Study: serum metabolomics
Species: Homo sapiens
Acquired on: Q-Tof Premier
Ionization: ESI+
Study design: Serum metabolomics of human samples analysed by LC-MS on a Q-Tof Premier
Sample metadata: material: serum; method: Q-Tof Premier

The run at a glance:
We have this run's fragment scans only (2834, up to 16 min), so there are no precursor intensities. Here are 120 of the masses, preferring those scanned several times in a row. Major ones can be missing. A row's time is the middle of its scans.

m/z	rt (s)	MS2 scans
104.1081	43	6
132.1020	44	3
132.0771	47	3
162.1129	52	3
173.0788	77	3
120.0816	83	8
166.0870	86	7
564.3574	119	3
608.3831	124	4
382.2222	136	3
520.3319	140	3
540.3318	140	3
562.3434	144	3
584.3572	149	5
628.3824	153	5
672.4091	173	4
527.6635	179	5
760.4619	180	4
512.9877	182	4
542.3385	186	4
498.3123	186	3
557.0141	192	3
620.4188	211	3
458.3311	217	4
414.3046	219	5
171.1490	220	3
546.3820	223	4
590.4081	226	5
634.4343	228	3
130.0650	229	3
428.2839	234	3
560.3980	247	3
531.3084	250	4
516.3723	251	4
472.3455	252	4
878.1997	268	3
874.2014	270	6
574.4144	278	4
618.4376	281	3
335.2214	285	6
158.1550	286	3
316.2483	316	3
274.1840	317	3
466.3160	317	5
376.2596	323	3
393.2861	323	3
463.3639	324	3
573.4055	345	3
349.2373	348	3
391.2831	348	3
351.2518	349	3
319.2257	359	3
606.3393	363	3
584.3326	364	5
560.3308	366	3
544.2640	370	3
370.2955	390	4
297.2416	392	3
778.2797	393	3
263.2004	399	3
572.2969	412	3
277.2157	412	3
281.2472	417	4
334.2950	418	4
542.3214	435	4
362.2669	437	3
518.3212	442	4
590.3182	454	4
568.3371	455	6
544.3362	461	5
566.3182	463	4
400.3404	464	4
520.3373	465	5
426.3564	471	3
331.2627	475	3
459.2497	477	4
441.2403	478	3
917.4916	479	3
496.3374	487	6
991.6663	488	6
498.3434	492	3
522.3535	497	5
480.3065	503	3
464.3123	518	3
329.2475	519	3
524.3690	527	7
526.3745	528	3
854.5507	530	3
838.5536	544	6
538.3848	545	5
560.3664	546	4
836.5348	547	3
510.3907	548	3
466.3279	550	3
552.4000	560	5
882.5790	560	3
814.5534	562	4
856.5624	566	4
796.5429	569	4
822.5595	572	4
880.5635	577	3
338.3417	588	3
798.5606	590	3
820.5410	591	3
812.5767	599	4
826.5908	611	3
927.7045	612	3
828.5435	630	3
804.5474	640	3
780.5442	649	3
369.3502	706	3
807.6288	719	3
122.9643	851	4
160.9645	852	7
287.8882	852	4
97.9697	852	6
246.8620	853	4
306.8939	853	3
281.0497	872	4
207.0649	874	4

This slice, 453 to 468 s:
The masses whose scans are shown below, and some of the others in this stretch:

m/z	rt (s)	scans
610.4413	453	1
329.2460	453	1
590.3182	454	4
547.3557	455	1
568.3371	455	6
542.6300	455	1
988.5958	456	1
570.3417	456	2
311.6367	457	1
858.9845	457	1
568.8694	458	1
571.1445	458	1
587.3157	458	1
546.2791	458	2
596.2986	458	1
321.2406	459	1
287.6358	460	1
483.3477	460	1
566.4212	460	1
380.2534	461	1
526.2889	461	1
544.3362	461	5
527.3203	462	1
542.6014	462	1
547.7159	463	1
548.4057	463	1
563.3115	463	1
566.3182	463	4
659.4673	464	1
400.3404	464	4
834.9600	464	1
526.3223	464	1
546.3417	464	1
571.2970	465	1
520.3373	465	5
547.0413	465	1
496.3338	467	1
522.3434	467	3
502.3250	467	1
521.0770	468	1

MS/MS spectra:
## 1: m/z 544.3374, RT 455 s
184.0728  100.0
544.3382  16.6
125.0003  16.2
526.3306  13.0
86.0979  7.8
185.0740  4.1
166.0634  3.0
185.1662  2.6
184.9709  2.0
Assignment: A weak lead: LPC 20:4, C28H50NO7P, [M+H]+.
Peak formulas, by exact mass: 544.3382: precursor | 526.3306: C28H49NO6P+ loss of H2O | 184.0728: C5H15NO4P+ | 125.0003: C2H6O4P+ | 86.0979: C5H12N+

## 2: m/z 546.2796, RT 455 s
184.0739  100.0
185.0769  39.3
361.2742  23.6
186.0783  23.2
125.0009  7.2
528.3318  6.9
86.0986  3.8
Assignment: A weak lead: LPS 20:4, C26H44NO9P, [M+H]+.
Peak formulas, by exact mass: 361.2742: C23H37O3+ | 184.0739: C5H15NO4P+ | 125.0009: C2H6O4P+

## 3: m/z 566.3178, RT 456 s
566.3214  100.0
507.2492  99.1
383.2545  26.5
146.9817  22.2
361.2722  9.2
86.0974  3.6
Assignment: Appears at about the same time as scan 1, and the two masses fit one molecule, C28H50NO7P, as [M+H]+ there and [M+Na]+ here. Likely the lipid LPC 20:4 (C28H50NO7P, [M+Na]+). A better scan would help confirm this.
Peak formulas, by exact mass: 566.3214: precursor | 507.2492: C25H41NaO7P+ loss of C3H9N | 361.2722: C21H38NaO3+ | 146.9817: C2H5NaO4P+

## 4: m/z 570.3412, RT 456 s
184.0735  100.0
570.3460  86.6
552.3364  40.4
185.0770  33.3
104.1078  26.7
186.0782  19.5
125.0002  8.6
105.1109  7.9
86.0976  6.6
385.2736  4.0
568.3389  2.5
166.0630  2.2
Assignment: A weak lead: LPC 22:6, C30H50NO7P, [M+H]+. The selected precursor is its M+2 isotope peak.

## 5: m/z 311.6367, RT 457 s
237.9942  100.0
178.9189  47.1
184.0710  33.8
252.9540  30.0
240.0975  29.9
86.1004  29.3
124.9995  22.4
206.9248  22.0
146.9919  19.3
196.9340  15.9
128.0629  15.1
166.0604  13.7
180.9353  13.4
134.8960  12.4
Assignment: No confident formula. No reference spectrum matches.

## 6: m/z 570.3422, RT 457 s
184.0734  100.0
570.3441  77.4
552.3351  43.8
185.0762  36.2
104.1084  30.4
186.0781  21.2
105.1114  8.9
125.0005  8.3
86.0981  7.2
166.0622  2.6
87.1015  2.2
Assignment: A weak lead: LPC 22:6, C30H50NO7P, [M+H]+. The selected precursor is its M+2 isotope peak.

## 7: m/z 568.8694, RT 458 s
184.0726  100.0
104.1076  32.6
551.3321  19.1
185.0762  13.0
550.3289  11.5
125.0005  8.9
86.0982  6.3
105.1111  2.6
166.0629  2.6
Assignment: By mass alone: 104.1076 C5H14NO+, 86.0982 C5H12N+. No confident formula. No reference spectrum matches.

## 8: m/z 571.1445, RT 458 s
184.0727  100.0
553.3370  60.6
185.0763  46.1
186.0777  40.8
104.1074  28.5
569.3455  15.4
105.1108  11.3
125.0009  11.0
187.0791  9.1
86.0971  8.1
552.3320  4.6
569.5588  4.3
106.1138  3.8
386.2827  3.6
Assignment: By mass alone: 104.1074 C5H14NO+, 86.0971 C5H12N+. No confident formula. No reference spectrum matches.

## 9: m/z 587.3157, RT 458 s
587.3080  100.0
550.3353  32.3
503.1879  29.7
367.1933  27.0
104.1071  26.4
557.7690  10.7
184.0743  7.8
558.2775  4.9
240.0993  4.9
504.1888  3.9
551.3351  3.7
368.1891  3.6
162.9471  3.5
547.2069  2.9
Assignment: By mass alone: 104.1071 C5H14NO+. No confident formula. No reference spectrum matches.

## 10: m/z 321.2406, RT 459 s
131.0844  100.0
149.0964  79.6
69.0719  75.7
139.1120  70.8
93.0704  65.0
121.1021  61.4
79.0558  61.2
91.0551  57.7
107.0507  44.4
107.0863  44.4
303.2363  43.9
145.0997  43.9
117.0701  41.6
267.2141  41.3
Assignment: Ion C20H33O3+, likely [M+H]+ of C20H32O3; structure open.
Peak formulas, by exact mass: 267.2141: C20H27+ loss of 3 H2O | 149.0964: C10H13O+ | 139.1120: C9H15O+ | 121.1021: C9H13+ | 117.0701: C9H9+ | 107.0863: C8H11+ | 107.0507: C7H7O+ | 93.0704: C7H9+ | 91.0551: C7H7+ | 79.0558: C6H7+

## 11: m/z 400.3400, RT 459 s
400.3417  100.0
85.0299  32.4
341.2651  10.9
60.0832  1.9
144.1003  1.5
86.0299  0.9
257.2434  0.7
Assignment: The ion is C23H46NO4+. Likely class: Fatty Acyls. A better scan would help confirm this.
Peak formulas, by exact mass: 400.3417: precursor | 85.0299: C4H5O2+

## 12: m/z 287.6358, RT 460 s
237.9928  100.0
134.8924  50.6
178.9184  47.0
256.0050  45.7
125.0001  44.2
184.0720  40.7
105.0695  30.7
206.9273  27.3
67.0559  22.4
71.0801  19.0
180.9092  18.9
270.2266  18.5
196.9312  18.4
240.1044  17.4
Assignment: By mass alone: 67.0559 C5H7+. No confident formula. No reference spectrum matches.

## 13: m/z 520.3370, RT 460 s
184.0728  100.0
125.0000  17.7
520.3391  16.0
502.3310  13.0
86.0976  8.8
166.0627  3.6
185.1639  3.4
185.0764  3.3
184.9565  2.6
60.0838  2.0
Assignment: C26H50NO7P, seen as [M+H]+: LPC 18:2. The chain is known only by its carbons and double bonds. Belongs to lysophosphatidylcholine.
Peak formulas, by exact mass: 520.3391: precursor | 502.3310: C26H49NO6P+ loss of H2O | 184.0728: C5H15NO4P+ | 166.0627: C5H13NO3P+ | 125.0000: C2H6O4P+ | 86.0976: C5H12N+

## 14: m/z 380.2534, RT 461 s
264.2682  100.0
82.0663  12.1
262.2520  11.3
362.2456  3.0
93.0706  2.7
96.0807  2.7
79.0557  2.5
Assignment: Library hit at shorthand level: SPBP 18:1;O2 | C18H38NO5P | [M+H]+. Class: sphingoid base phosphate.
Peak formulas, by exact mass: 362.2456: C18H37NO4P+ loss of H2O | 96.0807: C6H10N+ | 93.0706: C7H9+ | 82.0663: C5H8N+ | 79.0557: C6H7+

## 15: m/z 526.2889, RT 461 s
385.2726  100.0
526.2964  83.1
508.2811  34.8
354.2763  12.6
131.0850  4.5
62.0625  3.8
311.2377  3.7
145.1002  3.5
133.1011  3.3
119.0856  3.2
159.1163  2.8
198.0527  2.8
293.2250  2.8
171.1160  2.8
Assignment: LPE 22:6, C27H44NO7P, [M+H]+; lysophosphatidylethanolamine by its class-specific fragments.
Peak formulas, by exact mass: 526.2964: precursor | 508.2811: C27H43NO6P+ loss of H2O | 131.0850: C10H11+

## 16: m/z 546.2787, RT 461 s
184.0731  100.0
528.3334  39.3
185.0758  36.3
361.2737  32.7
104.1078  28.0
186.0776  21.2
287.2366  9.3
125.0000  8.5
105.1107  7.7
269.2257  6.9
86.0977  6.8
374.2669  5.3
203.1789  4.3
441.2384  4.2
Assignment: A weak lead: LPS 20:4, C26H44NO9P, [M+H]+.
Peak formulas, by exact mass: 361.2737: C23H37O3+ | 287.2366: C20H31O+ | 269.2257: C20H29+ | 203.1789: C15H23+ | 184.0731: C5H15NO4P+ | 125.0000: C2H6O4P+ | 104.1078: C5H14NO+ | 86.0977: C5H12N+

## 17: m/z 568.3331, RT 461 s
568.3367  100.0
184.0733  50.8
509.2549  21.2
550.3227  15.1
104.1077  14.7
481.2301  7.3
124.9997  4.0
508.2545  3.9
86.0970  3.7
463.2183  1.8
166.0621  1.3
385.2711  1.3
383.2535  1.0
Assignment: By mass alone: 104.1077 C5H14NO+, 86.0970 C5H12N+. No confident formula. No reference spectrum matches.

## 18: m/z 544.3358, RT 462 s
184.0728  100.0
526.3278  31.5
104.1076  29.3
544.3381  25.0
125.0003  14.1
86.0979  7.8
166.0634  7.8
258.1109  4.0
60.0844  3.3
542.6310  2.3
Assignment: Elutes with scan 3, and together they fit one molecule, C28H50NO7P, as [M+Na]+ there and [M+H]+ here. lysophosphatidylcholine; LPC 20:4; C28H50NO7P; [M+H]+.
Peak formulas, by exact mass: 544.3381: precursor | 526.3278: C28H49NO6P+ loss of H2O | 184.0728: C5H15NO4P+ | 166.0634: C5H13NO3P+ | 125.0003: C2H6O4P+ | 104.1076: C5H14NO+ | 86.0979: C5H12N+

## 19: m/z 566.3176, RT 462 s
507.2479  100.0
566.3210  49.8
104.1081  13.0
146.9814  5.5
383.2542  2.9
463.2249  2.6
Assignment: Comes out with scan 1, and the two masses fit one molecule, C28H50NO7P, as [M+H]+ there and [M+Na]+ here. Likely the lipid LPC 20:4 (C28H50NO7P, [M+Na]+).
Peak formulas, by exact mass: 566.3210: precursor | 507.2479: C25H41NaO7P+ loss of C3H9N | 146.9814: C2H5NaO4P+ | 104.1081: C5H14NO+

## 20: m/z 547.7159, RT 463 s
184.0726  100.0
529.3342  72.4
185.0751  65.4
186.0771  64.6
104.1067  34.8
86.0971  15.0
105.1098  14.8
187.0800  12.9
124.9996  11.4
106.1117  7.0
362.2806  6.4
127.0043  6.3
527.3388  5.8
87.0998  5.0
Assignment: By mass alone: 104.1067 C5H14NO+, 86.0971 C5H12N+. No confident formula. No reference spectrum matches.

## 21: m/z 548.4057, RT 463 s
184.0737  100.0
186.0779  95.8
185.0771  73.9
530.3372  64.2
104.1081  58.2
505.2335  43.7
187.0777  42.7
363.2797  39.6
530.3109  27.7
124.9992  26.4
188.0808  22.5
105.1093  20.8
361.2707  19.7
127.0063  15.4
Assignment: Tentative composition C29H59NO6P+.

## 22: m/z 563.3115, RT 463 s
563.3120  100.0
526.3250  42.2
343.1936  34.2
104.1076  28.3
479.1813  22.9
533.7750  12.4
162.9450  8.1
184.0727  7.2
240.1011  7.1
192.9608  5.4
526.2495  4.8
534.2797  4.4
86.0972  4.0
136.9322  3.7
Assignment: By mass alone: 104.1076 C5H14NO+, 86.0972 C5H12N+. No confident formula. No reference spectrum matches.

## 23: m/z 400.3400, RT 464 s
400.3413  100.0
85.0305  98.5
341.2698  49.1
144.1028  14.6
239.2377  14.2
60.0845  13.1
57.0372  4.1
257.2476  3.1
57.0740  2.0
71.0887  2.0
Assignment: The ion is C23H46NO4+. A better scan would help confirm this.

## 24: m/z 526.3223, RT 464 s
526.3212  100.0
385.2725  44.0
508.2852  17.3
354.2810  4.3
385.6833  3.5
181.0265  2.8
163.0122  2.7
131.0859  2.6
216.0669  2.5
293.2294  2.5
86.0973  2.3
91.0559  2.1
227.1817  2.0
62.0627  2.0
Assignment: By mass alone: 131.0859 C10H11+, 86.0973 C5H12N+. No confident formula. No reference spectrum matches.

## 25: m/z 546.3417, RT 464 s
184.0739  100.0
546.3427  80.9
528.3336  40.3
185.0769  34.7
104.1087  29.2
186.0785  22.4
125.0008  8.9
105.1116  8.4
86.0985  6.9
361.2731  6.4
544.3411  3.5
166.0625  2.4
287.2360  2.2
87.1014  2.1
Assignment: Precursor loses H2O to 528.3336. By mass alone: 104.1087 C5H14NO+. No confident formula. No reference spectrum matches.

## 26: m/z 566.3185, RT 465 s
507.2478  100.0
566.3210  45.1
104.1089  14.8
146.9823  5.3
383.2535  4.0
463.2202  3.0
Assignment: Comes out with scan 1, and together they fit one molecule, C28H50NO7P, as [M+H]+ there and [M+Na]+ here. Likely the lipid LPC 20:4 (C28H50NO7P, [M+Na]+).
Peak formulas, by exact mass: 566.3210: precursor | 507.2478: C25H41NaO7P+ loss of C3H9N | 146.9823: C2H5NaO4P+

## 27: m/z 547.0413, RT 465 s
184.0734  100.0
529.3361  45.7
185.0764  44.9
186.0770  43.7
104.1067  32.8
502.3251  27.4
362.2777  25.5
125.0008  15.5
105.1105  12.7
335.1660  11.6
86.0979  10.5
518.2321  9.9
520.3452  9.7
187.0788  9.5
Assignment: By mass alone: 104.1067 C5H14NO+, 86.0979 C5H12N+. No confident formula. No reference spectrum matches.

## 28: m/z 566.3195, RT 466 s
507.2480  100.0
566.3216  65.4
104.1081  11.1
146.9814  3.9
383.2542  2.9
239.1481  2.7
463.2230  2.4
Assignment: Elutes with scan 1, and together they fit one molecule, C28H50NO7P, as [M+H]+ there and [M+Na]+ here. Likely the lipid LPC 20:4 (C28H50NO7P, [M+Na]+).
Peak formulas, by exact mass: 566.3216: precursor | 507.2480: C25H41NaO7P+ loss of C3H9N | 104.1081: C5H14NO+

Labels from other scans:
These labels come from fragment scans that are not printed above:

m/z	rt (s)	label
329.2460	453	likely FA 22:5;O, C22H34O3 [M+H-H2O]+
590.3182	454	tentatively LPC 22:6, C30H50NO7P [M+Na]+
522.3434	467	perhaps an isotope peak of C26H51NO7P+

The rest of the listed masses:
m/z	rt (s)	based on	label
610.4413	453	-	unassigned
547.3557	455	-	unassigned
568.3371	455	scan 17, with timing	probably [M+H]+ of the molecule that gives 590.3182 (tentatively LPC 22:6)
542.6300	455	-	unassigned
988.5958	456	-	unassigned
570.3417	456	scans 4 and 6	perhaps an isotope peak of C30H51NO7P+
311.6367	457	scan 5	unassigned
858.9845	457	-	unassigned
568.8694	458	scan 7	unassigned
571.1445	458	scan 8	unassigned
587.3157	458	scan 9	unassigned
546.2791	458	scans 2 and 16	tentatively LPS 20:4, C26H44NO9P [M+H]+
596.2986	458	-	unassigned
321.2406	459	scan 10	probably C20H32O3 [M+H]+
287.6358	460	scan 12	unassigned
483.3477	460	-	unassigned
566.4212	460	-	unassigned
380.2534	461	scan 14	putatively SPBP 18:1;O2, C18H38NO5P [M+H]+
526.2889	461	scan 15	LPE 22:6, C27H44NO7P [M+H]+
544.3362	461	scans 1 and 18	LPC 20:4, C28H50NO7P [M+H]+
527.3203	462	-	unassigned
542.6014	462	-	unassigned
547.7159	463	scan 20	unassigned
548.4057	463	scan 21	tentatively C29H59NO6P+
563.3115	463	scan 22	unassigned
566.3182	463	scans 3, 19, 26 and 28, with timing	probably [M+Na]+ of the molecule that gives 544.3362 (LPC 20:4)
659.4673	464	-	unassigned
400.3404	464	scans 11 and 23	probably C23H46NO4+
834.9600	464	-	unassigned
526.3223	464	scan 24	unassigned
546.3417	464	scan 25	unassigned
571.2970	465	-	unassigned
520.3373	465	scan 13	putatively LPC 18:2, C26H50NO7P [M+H]+
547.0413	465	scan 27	unassigned
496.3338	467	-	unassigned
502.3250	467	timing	probably [M+H-H2O]+ of the molecule that gives 520.3373 (putatively LPC 18:2)
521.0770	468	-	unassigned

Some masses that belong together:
- At 454 s, 2 masses probably come from one molecule, tentatively LPC 22:6 (C30H50NO7P): 590.3182 [M+Na]+ and 568.3371 [M+H]+.
- At 461 s, 2 masses probably come from one molecule, LPC 20:4 (C28H50NO7P): 544.3362 [M+H]+ and 566.3182 [M+Na]+.
- At 465 s, 2 masses probably come from one molecule, putatively LPC 18:2 (C26H50NO7P): 520.3373 [M+H]+ and 502.3250 [M+H-H2O]+.